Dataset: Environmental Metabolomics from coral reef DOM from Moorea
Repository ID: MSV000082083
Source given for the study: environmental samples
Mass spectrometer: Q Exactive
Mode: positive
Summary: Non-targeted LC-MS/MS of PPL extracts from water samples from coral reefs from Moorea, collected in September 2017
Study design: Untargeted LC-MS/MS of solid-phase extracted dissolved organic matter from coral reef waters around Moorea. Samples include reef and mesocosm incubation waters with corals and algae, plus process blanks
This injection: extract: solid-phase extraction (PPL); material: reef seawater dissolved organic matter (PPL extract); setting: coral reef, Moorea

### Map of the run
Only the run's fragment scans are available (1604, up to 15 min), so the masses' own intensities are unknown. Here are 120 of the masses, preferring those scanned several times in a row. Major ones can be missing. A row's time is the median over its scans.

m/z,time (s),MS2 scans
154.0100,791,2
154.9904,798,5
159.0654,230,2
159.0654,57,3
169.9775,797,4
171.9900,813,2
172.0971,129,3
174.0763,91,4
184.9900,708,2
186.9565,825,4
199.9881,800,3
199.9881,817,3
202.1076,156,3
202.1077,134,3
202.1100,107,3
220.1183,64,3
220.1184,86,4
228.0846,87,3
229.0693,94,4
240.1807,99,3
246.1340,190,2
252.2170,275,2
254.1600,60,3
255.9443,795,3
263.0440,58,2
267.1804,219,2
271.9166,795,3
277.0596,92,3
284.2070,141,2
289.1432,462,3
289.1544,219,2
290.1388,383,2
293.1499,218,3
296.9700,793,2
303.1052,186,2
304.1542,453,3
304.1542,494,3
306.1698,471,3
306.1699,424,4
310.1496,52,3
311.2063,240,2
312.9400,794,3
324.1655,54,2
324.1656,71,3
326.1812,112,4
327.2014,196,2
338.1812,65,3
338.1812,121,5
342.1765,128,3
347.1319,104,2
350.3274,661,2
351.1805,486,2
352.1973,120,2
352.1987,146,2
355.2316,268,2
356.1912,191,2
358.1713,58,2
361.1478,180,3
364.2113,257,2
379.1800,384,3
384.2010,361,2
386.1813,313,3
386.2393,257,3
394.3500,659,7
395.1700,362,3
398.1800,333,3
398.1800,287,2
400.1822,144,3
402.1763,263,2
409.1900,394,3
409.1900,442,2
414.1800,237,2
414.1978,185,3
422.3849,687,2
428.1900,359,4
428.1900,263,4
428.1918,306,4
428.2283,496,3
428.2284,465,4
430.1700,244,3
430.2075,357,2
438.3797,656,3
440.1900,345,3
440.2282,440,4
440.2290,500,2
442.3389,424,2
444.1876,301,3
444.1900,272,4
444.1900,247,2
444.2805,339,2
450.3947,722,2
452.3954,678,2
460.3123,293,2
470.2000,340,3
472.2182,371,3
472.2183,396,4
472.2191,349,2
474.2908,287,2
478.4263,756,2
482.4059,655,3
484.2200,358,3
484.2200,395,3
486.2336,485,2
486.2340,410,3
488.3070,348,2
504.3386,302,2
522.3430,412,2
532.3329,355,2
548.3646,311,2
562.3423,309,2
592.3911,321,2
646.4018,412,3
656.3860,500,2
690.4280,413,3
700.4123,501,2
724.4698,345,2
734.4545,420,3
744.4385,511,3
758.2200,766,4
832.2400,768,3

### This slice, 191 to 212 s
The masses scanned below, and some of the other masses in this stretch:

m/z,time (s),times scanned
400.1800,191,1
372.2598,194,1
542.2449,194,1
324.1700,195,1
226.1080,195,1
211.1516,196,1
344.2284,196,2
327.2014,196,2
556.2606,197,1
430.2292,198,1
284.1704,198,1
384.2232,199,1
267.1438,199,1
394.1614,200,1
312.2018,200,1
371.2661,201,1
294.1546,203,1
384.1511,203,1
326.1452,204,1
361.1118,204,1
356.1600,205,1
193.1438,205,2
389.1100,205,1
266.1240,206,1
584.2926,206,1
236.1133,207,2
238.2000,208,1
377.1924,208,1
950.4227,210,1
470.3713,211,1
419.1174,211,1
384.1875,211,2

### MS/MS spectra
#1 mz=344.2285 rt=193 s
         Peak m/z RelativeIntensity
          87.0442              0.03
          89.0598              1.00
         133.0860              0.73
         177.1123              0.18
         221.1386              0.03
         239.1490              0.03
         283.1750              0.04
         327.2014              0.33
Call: [M+NH4]+ of C14H30O8: heptaethylene glycol, OCCOCCOCCOCCOCCOCCOCCO. (p = 0.96). Likely class: Organooxygen compounds.
Possible structures for C14H30O8 [M+NH4]+ (probability): heptaethylene glycol, OCCOCCOCCOCCOCCOCCOCCO (0.96); none of these (0.04)
Peaks: 89.0598: C4H9O2+ (piece *CCOCCO); 133.0860: C6H13O3+ (piece *CCOCCOCCO); 177.1123: C8H17O4+ (piece *CCOCCOCCOCCO); 327.2014: C14H31O8+ loss of NH3

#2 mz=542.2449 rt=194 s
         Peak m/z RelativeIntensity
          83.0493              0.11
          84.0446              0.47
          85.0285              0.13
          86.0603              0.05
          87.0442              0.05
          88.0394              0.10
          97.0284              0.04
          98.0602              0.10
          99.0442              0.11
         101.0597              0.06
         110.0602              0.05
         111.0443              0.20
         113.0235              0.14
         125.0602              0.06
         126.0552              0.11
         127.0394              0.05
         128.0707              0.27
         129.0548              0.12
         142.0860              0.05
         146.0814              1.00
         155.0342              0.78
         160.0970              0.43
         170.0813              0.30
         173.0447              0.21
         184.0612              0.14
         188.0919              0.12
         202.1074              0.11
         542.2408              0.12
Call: Ion C22H40NO14+, likely [M+H]+ of C22H39NO14; structure open. (p = 0.97).
Peaks: 83.0493: C5H7O+; 84.0446: C4H6NO+; 85.0285: C4H5O2+; 86.0603: C4H8NO+; 87.0442: C4H7O2+; 88.0394: C3H6NO2+; 98.0602: C5H8NO+; 99.0442: C5H7O2+; 101.0597: C5H9O2+; 110.0602: C6H8NO+; 111.0443: C6H7O2+; 113.0235: C5H5O3+; 125.0602: C7H9O2+; 126.0552: C6H8NO2+; 127.0394: C6H7O3+; 128.0707: C6H10NO2+; 129.0548: C6H9O3+; 142.0860: C7H12NO2+; 146.0814: C6H12NO3+; 155.0342: C7H7O4+; 160.0970: C7H14NO3+; 170.0813: C8H12NO3+; 173.0447: C7H9O5+; 184.0612: C8H10NO4+; 188.0919: C8H14NO4+; 202.1074: C9H16NO4+; 542.2408: precursor

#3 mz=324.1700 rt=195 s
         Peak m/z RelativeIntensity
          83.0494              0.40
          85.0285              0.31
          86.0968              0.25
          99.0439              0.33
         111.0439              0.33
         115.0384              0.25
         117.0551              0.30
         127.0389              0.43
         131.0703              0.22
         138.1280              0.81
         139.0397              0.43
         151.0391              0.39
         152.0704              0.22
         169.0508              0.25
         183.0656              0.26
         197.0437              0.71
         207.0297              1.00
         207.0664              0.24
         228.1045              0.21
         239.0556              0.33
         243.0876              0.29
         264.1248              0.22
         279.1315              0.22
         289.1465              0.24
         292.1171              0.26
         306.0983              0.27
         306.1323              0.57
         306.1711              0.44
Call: Low-mass fragments fit 152.0704 C8H10NO2+, 138.1280 C9H16N+, 131.0703 C6H11O3+, 117.0551 C5H9O3+, 111.0439 C6H7O2+, 99.0439 C5H7O2+, 86.0968 C5H12N+, 85.0285 C4H5O2+, 83.0494 C5H7O+. Commonly read as 86.0968 (leucine or isoleucine immonium), though other structures fit.

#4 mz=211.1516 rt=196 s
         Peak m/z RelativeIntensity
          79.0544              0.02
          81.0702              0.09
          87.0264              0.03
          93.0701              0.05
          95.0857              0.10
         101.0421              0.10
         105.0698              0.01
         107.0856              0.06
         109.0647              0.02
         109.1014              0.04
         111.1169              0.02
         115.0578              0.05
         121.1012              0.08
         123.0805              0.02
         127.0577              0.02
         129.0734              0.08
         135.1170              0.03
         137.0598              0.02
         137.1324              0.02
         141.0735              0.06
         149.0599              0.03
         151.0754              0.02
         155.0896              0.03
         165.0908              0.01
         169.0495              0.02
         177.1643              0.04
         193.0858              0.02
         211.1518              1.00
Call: Ion formula C13H23S+; adduct and structure open. (p = 0.99).
Peaks: 79.0544: C6H7+ loss of C7H16S; 81.0702: C6H9+ loss of C7H14S; 87.0264: C4H7S+ loss of C9H16; 93.0701: C7H9+ loss of C6H14S; 95.0857: C7H11+ loss of C6H12S; 101.0421: C5H9S+ loss of C8H14; 105.0698: C8H9+; 107.0856: C8H11+ loss of C5H12S; 109.1014: C8H13+ loss of C5H10S; 111.1169: C8H15+ loss of C5H8S; 115.0578: C6H11S+ loss of C7H12; 121.1012: C9H13+ loss of C4H10S; 127.0577: C7H11S+ loss of C6H12; 129.0734: C7H13S+ loss of C6H10; 135.1170: C10H15+ loss of C3H8S; 137.1324: C10H17+ loss of C3H6S; 141.0735: C8H13S+ loss of C5H10; 155.0896: C9H15S+ loss of C4H8; 177.1643: C13H21+ loss of H2S; 211.1518: precursor

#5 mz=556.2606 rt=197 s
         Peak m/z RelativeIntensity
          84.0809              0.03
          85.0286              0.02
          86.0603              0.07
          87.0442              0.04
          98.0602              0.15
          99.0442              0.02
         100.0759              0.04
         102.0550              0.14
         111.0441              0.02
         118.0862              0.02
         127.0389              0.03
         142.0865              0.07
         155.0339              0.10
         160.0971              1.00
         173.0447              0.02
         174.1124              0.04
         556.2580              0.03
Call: The ion is best explained as C23H42NO14+.
Peaks: 87.0442: C4H7O2+; 155.0339: C7H7O4+; 160.0971: C7H14NO3+; 556.2580: precursor

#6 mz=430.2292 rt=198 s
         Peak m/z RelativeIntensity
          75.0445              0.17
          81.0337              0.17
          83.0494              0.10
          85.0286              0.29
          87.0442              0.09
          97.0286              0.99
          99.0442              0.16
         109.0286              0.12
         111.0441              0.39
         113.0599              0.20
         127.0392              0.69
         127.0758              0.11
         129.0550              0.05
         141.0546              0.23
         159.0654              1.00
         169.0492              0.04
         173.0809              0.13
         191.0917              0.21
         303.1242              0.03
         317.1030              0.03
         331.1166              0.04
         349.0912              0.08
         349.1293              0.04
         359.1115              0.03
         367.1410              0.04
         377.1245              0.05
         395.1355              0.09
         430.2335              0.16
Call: Best ion formula, uncertain: C17H36NO11+. (p = 0.83).
Peaks: 75.0445: C3H7O2+; 81.0337: C5H5O+; 83.0494: C5H7O+; 85.0286: C4H5O2+; 87.0442: C4H7O2+; 97.0286: C5H5O2+; 99.0442: C5H7O2+; 109.0286: C6H5O2+; 111.0441: C6H7O2+; 113.0599: C6H9O2+; 127.0392: C6H7O3+; 127.0758: C7H11O2+; 129.0550: C6H9O3+; 141.0546: C7H9O3+; 159.0654: C7H11O4+; 169.0492: C8H9O4+; 173.0809: C8H13O4+; 191.0917: C8H15O5+; 430.2335: precursor

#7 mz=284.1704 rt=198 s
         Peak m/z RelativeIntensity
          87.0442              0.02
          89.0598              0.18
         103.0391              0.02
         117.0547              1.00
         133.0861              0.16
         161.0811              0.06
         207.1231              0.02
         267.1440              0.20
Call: [M+NH4]+ of C11H22O7; best candidate, uncertain: COC(=O)COCCOCCOCCOCCO. (p = 0.69). Likely class: Carboxylic acids and derivatives.
Possible structures for C11H22O7 [M+NH4]+ (probability): COC(=O)COCCOCCOCCOCCO (0.69); none of these (0.31)
Peaks: 89.0598: C4H9O2+ loss of C7H17NO5; 117.0547: C5H9O3+; 133.0861: C6H13O3+ loss of C5H13NO4; 267.1440: C11H23O7+ loss of NH3

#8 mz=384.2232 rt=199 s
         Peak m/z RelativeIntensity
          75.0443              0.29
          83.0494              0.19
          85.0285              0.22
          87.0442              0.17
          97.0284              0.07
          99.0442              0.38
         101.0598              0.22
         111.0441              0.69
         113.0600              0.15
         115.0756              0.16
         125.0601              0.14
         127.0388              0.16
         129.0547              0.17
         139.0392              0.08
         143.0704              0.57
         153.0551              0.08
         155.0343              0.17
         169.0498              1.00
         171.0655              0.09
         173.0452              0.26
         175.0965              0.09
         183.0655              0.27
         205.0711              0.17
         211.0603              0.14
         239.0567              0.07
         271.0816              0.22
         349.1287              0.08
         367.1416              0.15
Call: Best ion formula, uncertain: C16H34NO9+. (p = 0.53).
Peaks: 75.0443: C3H7O2+; 83.0494: C5H7O+; 85.0285: C4H5O2+; 87.0442: C4H7O2+; 97.0284: C5H5O2+; 99.0442: C5H7O2+; 101.0598: C5H9O2+; 111.0441: C6H7O2+; 113.0600: C6H9O2+; 115.0756: C6H11O2+; 125.0601: C7H9O2+; 127.0388: C6H7O3+; 129.0547: C6H9O3+; 139.0392: C7H7O3+; 143.0704: C7H11O3+; 153.0551: C8H9O3+; 155.0343: C7H7O4+; 169.0498: C8H9O4+; 171.0655: C8H11O4+; 173.0452: C7H9O5+; 175.0965: C8H15O4+; 183.0655: C9H11O4+; 205.0711: C8H13O6+; 211.0603: C10H11O5+

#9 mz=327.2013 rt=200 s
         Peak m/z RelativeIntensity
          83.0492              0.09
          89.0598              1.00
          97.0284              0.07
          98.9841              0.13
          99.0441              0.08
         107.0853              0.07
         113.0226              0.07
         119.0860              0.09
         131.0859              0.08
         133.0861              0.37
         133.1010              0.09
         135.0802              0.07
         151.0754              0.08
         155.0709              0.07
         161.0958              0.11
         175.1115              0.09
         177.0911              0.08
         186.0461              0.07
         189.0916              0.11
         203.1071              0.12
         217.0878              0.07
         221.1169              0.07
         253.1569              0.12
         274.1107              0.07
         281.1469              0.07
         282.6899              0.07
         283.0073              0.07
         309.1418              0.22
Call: Elutes with scan 1, and together they fit one molecule, C14H30O8, as [M+NH4]+ there and [M+H]+ here. [M+H]+ of C14H30O8; best candidate, uncertain: heptaethylene glycol, OCCOCCOCCOCCOCCOCCOCCO. (p = 0.62).
Possible structures for C14H30O8 [M+H]+ (probability): heptaethylene glycol, OCCOCCOCCOCCOCCOCCOCCO (0.62); none of these (0.38)
Peaks: 83.0492: C5H7O+; 89.0598: C4H9O2+; 97.0284: C5H5O2+; 99.0441: C5H7O2+; 107.0853: C8H11+; 113.0226: C5H5O3+; 119.0860: C9H11+; 131.0859: C10H11+; 133.0861: C6H13O3+ loss of C8H18O5; 133.1010: C10H13+; 135.0802: C9H11O+; 151.0754: C9H11O2+; 155.0709: C8H11O3+; 161.0958: C11H13O+; 175.1115: C12H15O+; 177.0911: C11H13O2+

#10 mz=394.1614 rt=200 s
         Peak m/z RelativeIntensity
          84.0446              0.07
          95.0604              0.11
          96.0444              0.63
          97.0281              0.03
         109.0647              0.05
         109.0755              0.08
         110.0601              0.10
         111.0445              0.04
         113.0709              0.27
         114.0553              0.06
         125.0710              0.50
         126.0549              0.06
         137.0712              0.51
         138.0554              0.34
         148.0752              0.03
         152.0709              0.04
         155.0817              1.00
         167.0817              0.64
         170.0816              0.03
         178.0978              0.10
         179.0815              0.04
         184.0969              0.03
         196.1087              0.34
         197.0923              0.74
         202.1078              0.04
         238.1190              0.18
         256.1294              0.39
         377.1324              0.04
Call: Best ion formula, uncertain: C18H24N3O7+. (p = 0.60).
Peaks: 84.0446: C4H6NO+; 95.0604: C5H7N2+; 96.0444: C5H6NO+; 109.0647: C7H9O+; 109.0755: C6H9N2+; 110.0601: C6H8NO+; 111.0445: C6H7O2+; 113.0709: C5H9N2O+; 114.0553: C5H8NO2+; 125.0710: C6H9N2O+; 126.0549: C6H8NO2+; 137.0712: C7H9N2O+; 138.0554: C7H8NO2+; 152.0709: C8H10NO2+; 155.0817: C7H11N2O2+; 167.0817: C8H11N2O2+; 178.0978: C9H12N3O+; 196.1087: C9H14N3O2+ loss of C9H10O5; 197.0923: C9H13N2O3+ loss of C9H11NO4; 202.1078: C9H16NO4+ loss of C9H8N2O3; 238.1190: C11H16N3O3+ loss of C7H8O4; 256.1294: C11H18N3O4+ loss of C7H6O3

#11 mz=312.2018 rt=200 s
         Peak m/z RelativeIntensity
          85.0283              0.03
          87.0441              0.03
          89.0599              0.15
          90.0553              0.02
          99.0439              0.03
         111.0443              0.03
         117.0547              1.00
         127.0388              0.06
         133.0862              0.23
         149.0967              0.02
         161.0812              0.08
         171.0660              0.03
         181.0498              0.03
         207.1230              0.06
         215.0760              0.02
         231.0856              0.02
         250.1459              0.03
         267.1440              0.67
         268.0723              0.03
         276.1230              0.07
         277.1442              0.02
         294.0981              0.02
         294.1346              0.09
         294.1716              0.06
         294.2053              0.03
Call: Ion C13H30NO7+, likely [M+NH4]+ of C13H26O7; structure open. (p = 0.89).
Possible structures for C13H26O7 [M+NH4]+ (probability): CCOCCOCCOCCOCCOCC(=O)OC (0.08); CCOC(=O)CCOCCOCCOCCOCCO (0.07); none of these (0.85)
Peaks: 89.0599: C4H9O2+; 117.0547: C5H9O3+; 127.0388: C6H7O3+; 133.0862: C6H13O3+ loss of C7H17NO4; 161.0812: C7H13O4+; 207.1230: C9H19O5+ loss of C4H11NO2; 267.1440: C11H23O7+ loss of C2H7N

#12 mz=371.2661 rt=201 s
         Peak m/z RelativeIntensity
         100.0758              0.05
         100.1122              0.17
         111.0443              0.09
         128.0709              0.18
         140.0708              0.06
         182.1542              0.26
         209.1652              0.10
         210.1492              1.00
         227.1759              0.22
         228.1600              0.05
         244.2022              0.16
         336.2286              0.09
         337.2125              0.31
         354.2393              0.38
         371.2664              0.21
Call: [M+H]+ of C18H34N4O4, probably N'-[6-[(6-amino-6-oxohexanoyl)amino]hexyl]hexanediamide, NC(=O)CCCCC(=O)NCCCCCCNC(=O)CCCCC(N)=O. (p = 0.76).
Possible structures for C18H34N4O4 [M+H]+ (probability): N'-[6-[(6-amino-6-oxohexanoyl)amino]hexyl]hexanediamide, NC(=O)CCCCC(=O)NCCCCCCNC(=O)CCCCC(N)=O (0.76); none of these (0.24)
Peaks: 100.0758: C5H10NO+ (piece *CCCCC(N)=O); 100.1122: C6H14N+; 111.0443: C6H7O2+; 128.0709: C6H10NO2+ (piece *C(=O)CCCCC(N)=O); 140.0708: C7H10NO2+; 182.1542: C11H20NO+ loss of C7H15N3O3; 209.1652: C12H21N2O+ loss of C6H14N2O3; 210.1492: C12H20NO2+ loss of C6H15N3O2; 227.1759: C12H23N2O2+ (piece *CCCCCCNC(=O)CCCCC(N)=O); 228.1600: C12H22NO3+ loss of C6H13N3O; 244.2022: C12H26N3O2+ (piece *NCCCCCCNC(=O)CCCCC(N)=O); 336.2286: C18H30N3O3+ loss of H2O + NH3; 354.2393: C18H32N3O4+ loss of NH3; 371.2664: precursor

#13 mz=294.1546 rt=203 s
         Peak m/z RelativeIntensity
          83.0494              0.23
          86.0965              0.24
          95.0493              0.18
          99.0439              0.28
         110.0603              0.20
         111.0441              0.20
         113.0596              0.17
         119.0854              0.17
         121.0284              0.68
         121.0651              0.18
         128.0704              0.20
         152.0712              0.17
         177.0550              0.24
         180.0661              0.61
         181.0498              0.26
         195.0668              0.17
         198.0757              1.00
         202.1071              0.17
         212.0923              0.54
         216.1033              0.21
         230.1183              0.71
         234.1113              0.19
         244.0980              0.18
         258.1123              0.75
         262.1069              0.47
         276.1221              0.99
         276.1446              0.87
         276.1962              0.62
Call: Neutral losses: H2O to 276.1446. Low-mass fragments fit 152.0712 C8H10NO2+, 128.0704 C6H10NO2+, 113.0596 C6H9O2+, 99.0439 C5H7O2+, 86.0965 C5H12N+, 83.0494 C5H7O+. Commonly read as 86.0965 (leucine or isoleucine immonium), though other structures fit.

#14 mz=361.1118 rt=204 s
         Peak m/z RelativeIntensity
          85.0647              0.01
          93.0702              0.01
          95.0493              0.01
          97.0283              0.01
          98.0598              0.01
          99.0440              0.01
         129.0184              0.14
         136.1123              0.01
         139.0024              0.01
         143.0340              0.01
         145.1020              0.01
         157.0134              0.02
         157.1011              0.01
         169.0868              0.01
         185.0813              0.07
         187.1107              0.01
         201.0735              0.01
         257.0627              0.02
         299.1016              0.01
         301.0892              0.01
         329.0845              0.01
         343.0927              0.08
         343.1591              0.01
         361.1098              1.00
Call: Low-mass fragments fit 157.0134 C6H5O5+, 143.0340 C6H7O4+, 129.0184 C5H5O4+, 99.0440 C5H7O2+.

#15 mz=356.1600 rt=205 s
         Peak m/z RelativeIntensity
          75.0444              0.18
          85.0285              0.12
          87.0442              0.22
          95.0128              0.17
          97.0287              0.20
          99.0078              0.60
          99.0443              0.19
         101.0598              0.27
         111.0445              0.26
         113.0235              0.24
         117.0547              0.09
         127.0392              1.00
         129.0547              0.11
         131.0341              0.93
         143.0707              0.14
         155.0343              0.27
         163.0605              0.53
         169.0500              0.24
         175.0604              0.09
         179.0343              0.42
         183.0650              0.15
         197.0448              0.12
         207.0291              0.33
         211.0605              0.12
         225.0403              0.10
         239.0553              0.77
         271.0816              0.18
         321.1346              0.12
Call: Low-mass fragments fit 169.0500 C8H9O4+, 163.0605 C6H11O5+, 155.0343 C7H7O4+, 143.0707 C7H11O3+, 131.0341 C5H7O4+, 129.0547 C6H9O3+, 127.0392 C6H7O3+, 117.0547 C5H9O3+, 113.0235 C5H5O3+, 111.0445 C6H7O2+, 101.0598 C5H9O2+, 99.0443 C5H7O2+, 99.0078 C4H3O3+, 97.0287 C5H5O2+, 95.0128 C5H3O2+, 87.0442 C4H7O2+, 85.0285 C4H5O2+, 75.0444 C3H7O2+. Commonly read as 163.0605 (hexose oxonium), though other structures fit.

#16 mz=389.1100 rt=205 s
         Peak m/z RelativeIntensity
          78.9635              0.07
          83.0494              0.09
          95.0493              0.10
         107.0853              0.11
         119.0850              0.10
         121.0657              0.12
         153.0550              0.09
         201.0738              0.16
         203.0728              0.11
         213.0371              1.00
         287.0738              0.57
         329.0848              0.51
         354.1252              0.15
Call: Low-mass fragments fit 153.0550 C8H9O3+, 107.0853 C8H11+, 95.0493 C6H7O+, 83.0494 C5H7O+.

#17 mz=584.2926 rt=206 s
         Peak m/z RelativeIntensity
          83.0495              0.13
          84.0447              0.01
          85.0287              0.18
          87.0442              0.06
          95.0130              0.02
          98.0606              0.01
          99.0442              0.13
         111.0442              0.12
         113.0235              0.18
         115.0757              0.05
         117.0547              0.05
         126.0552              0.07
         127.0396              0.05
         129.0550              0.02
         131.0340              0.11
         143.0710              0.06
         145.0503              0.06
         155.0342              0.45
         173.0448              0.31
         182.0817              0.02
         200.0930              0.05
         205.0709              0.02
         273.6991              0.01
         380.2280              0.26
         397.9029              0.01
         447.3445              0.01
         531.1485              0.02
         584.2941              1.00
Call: Best ion formula, uncertain: C25H46NO14+. (p = 0.79).
Peaks: 83.0495: C5H7O+; 85.0287: C4H5O2+; 87.0442: C4H7O2+; 99.0442: C5H7O2+; 111.0442: C6H7O2+; 113.0235: C5H5O3+; 115.0757: C6H11O2+; 117.0547: C5H9O3+; 126.0552: C6H8NO2+; 127.0396: C6H7O3+; 129.0550: C6H9O3+; 131.0340: C5H7O4+; 143.0710: C7H11O3+; 145.0503: C6H9O4+; 155.0342: C7H7O4+; 173.0448: C7H9O5+; 200.0930: C9H14NO4+; 205.0709: C8H13O6+; 380.2280: C17H34NO8+; 584.2941: precursor

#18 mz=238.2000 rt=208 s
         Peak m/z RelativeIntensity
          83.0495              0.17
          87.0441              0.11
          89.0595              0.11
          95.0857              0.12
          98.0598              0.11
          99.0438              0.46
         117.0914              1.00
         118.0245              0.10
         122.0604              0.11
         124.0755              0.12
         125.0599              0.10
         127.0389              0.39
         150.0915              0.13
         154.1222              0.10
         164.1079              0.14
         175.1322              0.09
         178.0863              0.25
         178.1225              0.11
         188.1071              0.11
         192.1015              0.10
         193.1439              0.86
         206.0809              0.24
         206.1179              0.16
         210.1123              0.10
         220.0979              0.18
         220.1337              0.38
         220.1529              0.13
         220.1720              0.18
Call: Not annotated.

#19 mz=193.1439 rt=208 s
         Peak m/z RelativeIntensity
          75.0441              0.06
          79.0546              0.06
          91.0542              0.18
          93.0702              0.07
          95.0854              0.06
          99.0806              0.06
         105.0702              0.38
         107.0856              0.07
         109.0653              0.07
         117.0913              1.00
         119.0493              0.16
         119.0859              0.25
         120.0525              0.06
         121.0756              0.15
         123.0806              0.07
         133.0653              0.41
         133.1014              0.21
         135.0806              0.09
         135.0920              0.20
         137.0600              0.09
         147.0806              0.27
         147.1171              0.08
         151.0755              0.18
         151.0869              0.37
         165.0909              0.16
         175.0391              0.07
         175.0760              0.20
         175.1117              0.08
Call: Ion C9H21O4+, likely [M+H]+ of C9H20O4; structure open.

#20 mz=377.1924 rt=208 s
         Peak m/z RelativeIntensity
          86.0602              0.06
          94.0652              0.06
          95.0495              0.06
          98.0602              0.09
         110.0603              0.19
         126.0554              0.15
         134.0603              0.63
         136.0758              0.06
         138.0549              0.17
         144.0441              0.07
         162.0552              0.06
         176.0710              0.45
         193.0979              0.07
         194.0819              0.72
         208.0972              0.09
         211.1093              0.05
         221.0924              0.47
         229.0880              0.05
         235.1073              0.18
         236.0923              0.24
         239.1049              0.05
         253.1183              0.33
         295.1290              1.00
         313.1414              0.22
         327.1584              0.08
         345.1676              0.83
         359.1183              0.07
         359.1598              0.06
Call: Ion C16H29N2O8+, likely [M+H]+ of C16H28N2O8; structure open. (p = 0.87).
Peaks: 86.0602: C4H8NO+; 94.0652: C6H8N+; 95.0495: C6H7O+; 98.0602: C5H8NO+; 110.0603: C6H8NO+; 126.0554: C6H8NO2+; 134.0603: C8H8NO+; 136.0758: C8H10NO+; 138.0549: C7H8NO2+; 144.0441: C9H6NO+; 162.0552: C9H8NO2+; 176.0710: C10H10NO2+; 193.0979: C10H13N2O2+; 194.0819: C10H12NO3+; 295.1290: C14H19N2O5+

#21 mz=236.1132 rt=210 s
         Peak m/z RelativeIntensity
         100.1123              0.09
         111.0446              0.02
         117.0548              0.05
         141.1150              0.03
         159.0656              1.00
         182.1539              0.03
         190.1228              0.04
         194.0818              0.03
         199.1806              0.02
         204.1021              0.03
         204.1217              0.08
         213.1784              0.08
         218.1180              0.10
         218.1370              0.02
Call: Likely triacetin, CC(=O)OCC(COC(C)=O)OC(C)=O or a close isomer (C9H14O6, [M+NH4]+). (p = 0.76).
Possible structures for C9H14O6 [M+NH4]+ (probability): triacetin, CC(=O)OCC(COC(C)=O)OC(C)=O (0.39); [2-acetyloxy-2-(2-oxopropoxy)ethyl] acetate, CC(=O)COC(COC(C)=O)OC(C)=O (0.04); 1,1-diacetyloxypropan-2-yl acetate, CC(=O)OC(C)C(OC(C)=O)OC(C)=O (0.04); none of these (0.53)
Peaks: 117.0548: C5H9O3+ loss of C4H9NO3; 159.0656: C7H11O4+ loss of C2H7NO2

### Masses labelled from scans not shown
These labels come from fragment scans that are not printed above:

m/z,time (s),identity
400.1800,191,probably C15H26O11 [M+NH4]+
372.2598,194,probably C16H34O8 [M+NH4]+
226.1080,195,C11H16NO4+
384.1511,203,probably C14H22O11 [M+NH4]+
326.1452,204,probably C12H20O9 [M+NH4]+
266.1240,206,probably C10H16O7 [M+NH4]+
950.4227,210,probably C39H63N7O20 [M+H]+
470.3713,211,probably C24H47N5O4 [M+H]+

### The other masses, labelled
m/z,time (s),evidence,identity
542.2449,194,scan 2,probably C22H39NO14 [M+H]+
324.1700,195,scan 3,unknown
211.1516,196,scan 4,C13H23S+
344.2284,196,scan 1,"heptaethylene glycol, C14H30O8 [M+NH4]+, usually a lab contaminant"
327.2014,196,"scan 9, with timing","probably [M+H]+ of the molecule that gives 344.2284 (heptaethylene glycol), usually a lab contaminant"
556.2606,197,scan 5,C23H42NO14+
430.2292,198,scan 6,tentatively C17H36NO11+
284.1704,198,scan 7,"tentatively COC(=O)COCCOCCOCCOCCO, C11H22O7 [M+NH4]+, usually a lab contaminant"
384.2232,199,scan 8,tentatively C16H34NO9+
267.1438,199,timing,"probably [M+H]+ of the molecule that gives 284.1704 (tentatively COC(=O)COCCOCCOCCOCCO), usually a lab contaminant"
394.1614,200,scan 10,tentatively C18H24N3O7+
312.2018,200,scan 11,probably C13H26O7 [M+NH4]+
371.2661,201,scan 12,"likely N'-[6-[(6-amino-6-oxohexanoyl)amino]hexyl]hexanediamide, C18H34N4O4 [M+H]+, usually a lab contaminant"
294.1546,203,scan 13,unknown
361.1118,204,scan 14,unknown
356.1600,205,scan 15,unknown
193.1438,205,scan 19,probably C9H20O4 [M+H]+
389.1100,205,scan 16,unknown
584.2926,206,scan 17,tentatively C25H46NO14+
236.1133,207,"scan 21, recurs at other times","likely triacetin or an isomer, C9H14O6 [M+NH4]+ (perhaps background, or a peak's tail)"
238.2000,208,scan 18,unknown
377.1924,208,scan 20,probably C16H28N2O8 [M+H]+
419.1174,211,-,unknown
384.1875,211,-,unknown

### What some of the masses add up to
- At 196 s, 2 masses probably come from one molecule, heptaethylene glycol (C14H30O8), usually a lab contaminant: 344.2284 [M+NH4]+ and 327.2014 [M+H]+.
- At 198 s, 2 masses probably come from one molecule, tentatively COC(=O)COCCOCCOCCOCCO (C11H22O7), usually a lab contaminant: 284.1704 [M+NH4]+ and 267.1438 [M+H]+.